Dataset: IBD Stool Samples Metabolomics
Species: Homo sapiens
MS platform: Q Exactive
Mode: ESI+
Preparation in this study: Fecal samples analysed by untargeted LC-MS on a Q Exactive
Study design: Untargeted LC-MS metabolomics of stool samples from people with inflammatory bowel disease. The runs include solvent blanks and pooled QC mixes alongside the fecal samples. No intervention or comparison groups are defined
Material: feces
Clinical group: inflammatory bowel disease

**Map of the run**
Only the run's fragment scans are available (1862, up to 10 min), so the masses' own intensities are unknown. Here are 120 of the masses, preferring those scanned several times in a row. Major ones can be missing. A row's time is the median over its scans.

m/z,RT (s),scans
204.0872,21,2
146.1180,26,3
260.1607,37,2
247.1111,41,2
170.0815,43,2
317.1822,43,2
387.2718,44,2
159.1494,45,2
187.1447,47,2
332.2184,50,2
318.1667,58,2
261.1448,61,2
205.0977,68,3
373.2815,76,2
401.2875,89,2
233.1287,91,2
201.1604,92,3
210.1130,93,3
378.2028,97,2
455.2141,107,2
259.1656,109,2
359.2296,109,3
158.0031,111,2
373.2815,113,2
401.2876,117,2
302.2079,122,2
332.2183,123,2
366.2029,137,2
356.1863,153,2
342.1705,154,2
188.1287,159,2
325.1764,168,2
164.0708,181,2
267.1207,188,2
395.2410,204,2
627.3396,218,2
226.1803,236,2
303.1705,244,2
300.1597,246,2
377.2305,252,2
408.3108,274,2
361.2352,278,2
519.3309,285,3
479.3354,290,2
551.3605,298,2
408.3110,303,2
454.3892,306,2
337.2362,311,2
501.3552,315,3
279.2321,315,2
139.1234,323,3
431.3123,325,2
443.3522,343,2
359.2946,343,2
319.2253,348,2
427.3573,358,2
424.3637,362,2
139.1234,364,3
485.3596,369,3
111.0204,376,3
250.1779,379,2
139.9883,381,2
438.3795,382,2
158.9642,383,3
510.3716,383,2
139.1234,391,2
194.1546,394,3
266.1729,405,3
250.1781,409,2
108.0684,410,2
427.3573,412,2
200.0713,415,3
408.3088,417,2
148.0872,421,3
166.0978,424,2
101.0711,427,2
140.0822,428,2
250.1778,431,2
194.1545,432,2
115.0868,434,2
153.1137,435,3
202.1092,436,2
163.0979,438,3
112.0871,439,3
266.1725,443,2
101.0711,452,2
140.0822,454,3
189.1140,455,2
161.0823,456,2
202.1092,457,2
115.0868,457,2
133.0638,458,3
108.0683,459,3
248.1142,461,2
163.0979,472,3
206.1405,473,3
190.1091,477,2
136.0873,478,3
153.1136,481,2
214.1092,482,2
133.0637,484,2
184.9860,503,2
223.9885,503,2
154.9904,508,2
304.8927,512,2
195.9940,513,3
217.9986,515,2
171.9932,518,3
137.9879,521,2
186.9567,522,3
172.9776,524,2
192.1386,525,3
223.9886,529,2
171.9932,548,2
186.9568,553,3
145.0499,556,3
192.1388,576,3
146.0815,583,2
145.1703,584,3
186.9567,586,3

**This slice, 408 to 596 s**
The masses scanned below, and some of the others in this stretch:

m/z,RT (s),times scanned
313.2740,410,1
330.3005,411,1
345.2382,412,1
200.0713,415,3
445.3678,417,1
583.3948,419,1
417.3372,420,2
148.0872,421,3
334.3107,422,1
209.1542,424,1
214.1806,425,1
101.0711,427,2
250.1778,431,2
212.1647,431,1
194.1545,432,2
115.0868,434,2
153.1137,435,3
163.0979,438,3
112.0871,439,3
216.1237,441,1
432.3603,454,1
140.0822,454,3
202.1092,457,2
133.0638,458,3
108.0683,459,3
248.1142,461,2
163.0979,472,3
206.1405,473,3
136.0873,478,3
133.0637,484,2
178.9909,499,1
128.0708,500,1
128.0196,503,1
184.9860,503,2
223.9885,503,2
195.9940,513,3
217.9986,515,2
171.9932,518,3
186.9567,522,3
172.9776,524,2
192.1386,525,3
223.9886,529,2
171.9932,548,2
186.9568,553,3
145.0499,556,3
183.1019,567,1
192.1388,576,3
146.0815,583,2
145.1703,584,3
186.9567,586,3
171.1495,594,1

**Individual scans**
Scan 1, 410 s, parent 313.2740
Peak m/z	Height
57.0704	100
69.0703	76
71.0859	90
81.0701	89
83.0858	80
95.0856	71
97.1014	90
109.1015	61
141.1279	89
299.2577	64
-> The ion is C19H37O3+.
Peak formulas, by exact mass:
299.2577 C18H35O3+ (loss of CH2)
141.1279 C9H17O+
109.1015 C8H13+
97.1014 C7H13+
95.0856 C7H11+
83.0858 C6H11+
81.0701 C6H9+
71.0859 C5H11+
69.0703 C5H9+
57.0704 C4H9+

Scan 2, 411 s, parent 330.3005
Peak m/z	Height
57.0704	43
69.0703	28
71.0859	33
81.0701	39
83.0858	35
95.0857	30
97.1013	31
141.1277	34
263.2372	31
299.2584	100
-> The ion is C19H40NO3+.
Peak formulas, by exact mass:
299.2584 C18H35O3+ (loss of CH5N)
263.2372 C18H31O+
141.1277 C9H17O+
97.1013 C7H13+
95.0857 C7H11+
83.0858 C6H11+
81.0701 C6H9+
71.0859 C5H11+
69.0703 C5H9+
57.0704 C4H9+

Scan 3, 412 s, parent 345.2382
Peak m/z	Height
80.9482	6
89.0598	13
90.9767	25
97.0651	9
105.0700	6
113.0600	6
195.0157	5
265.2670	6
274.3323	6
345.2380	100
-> By mass alone: 113.0600 C6H9O2+, 105.0700 C8H9+, 97.0651 C6H9O+, 89.0598 C4H9O2+. Often a marker: 89.0598 (polyethylene glycol unit); isomers are possible. Formula: undetermined. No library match.

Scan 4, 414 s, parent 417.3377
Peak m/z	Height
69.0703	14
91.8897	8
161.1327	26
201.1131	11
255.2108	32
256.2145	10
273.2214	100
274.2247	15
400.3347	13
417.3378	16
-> [M+H]+ of C27H44O3. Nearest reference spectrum Tigogenin, CC1CCC2(OC1)OC1CC3C4CCC5CC(O)CCC5(C)C4CCC3(C)C1C2C; the fit is partial, so an isomer is as likely.
Peak formulas, by exact mass:
417.3378 C27H45O3+ (precursor)
273.2214 C19H29O+
255.2108 C19H27+
161.1327 C12H17+
69.0703 C5H9+

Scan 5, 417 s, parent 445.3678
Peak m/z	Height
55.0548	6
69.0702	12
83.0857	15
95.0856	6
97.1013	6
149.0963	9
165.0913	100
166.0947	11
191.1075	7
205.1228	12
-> The ion is C29H49O3+. Class: Prenol lipids.
Peak formulas, by exact mass:
205.1228 C13H17O2+
191.1075 C12H15O2+
165.0913 C10H13O2+
149.0963 C10H13O+
97.1013 C7H13+
95.0856 C7H11+
83.0857 C6H11+
69.0702 C5H9+
55.0548 C4H7+

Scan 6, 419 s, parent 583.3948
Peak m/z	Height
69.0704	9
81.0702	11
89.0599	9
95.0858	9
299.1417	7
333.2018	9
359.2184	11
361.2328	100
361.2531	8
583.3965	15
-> By mass alone: 95.0858 C7H11+, 89.0599 C4H9O2+, 81.0702 C6H9+, 69.0704 C5H9+. Formula candidates: C31H55N2O8+, score 0.10. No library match.

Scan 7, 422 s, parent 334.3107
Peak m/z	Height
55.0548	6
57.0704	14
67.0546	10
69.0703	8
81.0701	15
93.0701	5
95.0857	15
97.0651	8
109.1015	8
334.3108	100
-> The ion is C22H40NO+.
Peak formulas, by exact mass:
334.3108 C22H40NO+ (precursor)
109.1015 C8H13+
97.0651 C6H9O+
95.0857 C7H11+
93.0701 C7H9+
81.0701 C6H9+
69.0703 C5H9+
67.0546 C5H7+
57.0704 C4H9+
55.0548 C4H7+

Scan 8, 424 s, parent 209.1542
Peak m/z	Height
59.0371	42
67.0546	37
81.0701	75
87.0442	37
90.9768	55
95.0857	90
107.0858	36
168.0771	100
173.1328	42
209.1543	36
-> Tentative composition C13H21O2+. This scan alone may not settle the call.
Peak formulas, by exact mass:
209.1543 C13H21O2+ (precursor)
173.1328 C13H17+ (loss of 2 H2O)
107.0858 C8H11+
95.0857 C7H11+
87.0442 C4H7O2+
81.0701 C6H9+
67.0546 C5H7+

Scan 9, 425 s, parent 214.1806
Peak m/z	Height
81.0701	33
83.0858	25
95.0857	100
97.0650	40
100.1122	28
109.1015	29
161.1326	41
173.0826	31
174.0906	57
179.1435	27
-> The ion is C12H24NO2+.
Peak formulas, by exact mass:
179.1435 C12H19O+ (loss of H2O + NH3)
161.1326 C12H17+ (loss of 2 H2O + NH3)
109.1015 C8H13+
97.0650 C6H9O+
95.0857 C7H11+
83.0858 C6H11+
81.0701 C6H9+

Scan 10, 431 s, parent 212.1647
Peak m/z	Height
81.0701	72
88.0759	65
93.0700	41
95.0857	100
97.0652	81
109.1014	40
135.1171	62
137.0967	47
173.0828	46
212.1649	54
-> The ion is C12H22NO2+.
Peak formulas, by exact mass:
212.1649 C12H22NO2+ (precursor)
137.0967 C9H13O+ (loss of C3H9NO)
135.1171 C10H15+ (loss of C2H7NO2)
109.1014 C8H13+
97.0652 C6H9O+
95.0857 C7H11+
93.0700 C7H9+
88.0759 C4H10NO+
81.0701 C6H9+

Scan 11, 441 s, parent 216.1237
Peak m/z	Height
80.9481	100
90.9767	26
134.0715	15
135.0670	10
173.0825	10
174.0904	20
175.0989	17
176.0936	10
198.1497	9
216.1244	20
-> By mass alone: 173.0825 C9H9N4+, 135.0670 C6H7N4+, 134.0715 C7H8N3+. Formula: undetermined. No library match.

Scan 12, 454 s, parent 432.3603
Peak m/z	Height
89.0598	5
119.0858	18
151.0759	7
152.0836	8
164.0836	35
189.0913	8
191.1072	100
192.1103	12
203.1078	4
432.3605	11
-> By mass alone: 151.0759 C9H11O2+, 119.0858 C9H11+, 89.0598 C4H9O2+. Formula candidates: C24H51NO3P+, score 0.20; C26H46N3O2+, score 0.10. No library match.

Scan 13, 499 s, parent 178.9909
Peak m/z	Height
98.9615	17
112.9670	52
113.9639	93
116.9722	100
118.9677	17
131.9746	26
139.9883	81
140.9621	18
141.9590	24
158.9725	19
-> Likely inorganic or metal-containing ion.

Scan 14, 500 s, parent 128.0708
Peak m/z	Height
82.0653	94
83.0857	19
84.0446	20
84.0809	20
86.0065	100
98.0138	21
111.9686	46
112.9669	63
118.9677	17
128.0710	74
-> Tentative composition C6H10NO2+.

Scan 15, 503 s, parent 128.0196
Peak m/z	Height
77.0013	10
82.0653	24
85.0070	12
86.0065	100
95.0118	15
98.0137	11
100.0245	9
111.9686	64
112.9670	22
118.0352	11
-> Formula: undetermined. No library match.

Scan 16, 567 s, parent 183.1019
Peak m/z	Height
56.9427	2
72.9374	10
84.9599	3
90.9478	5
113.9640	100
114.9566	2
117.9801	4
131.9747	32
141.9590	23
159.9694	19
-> Likely inorganic or metal-containing ion.

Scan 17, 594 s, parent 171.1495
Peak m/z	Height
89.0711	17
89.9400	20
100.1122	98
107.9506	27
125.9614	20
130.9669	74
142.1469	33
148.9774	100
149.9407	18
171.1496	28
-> Likely formula C9H18N2O ([M+H]+, ion C9H19N2O+). Much of the strong signal is not assigned to this ion.

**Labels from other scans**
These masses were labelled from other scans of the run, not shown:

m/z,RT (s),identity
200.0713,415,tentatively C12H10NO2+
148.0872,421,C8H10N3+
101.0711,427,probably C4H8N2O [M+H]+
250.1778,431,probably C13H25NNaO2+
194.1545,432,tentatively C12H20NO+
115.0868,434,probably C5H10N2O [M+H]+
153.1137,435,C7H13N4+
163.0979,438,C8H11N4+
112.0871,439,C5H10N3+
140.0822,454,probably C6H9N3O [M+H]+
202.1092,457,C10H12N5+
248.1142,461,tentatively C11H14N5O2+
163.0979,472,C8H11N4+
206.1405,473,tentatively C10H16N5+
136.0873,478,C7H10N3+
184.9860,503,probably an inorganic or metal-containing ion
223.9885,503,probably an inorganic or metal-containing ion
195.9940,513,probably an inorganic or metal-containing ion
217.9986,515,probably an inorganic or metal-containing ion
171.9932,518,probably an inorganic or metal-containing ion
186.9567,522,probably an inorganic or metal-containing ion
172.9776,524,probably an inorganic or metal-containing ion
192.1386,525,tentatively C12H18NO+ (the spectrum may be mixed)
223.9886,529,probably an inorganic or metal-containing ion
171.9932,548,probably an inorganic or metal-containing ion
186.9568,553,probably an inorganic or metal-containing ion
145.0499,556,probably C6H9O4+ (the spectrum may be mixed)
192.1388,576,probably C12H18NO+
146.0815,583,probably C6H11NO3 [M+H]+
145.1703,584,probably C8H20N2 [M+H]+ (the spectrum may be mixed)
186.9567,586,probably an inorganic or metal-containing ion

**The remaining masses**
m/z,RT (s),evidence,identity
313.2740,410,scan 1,C19H37O3+
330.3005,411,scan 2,C19H40NO3+
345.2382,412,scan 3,no label
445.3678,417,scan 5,C29H49O3+
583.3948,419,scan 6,no label
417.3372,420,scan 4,"tentatively Tigogenin or an isomer, C27H44O3 [M+H]+"
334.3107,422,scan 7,C22H40NO+
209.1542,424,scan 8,tentatively C13H21O2+
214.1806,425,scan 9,C12H24NO2+
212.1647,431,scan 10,C12H22NO2+
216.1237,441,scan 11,no label
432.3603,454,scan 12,no label
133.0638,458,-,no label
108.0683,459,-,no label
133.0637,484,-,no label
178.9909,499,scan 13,probably an inorganic or metal-containing ion
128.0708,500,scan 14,tentatively C6H10NO2+
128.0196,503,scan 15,no label
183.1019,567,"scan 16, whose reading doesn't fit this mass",no label
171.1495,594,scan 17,probably C9H18N2O [M+H]+ (the spectrum may be mixed)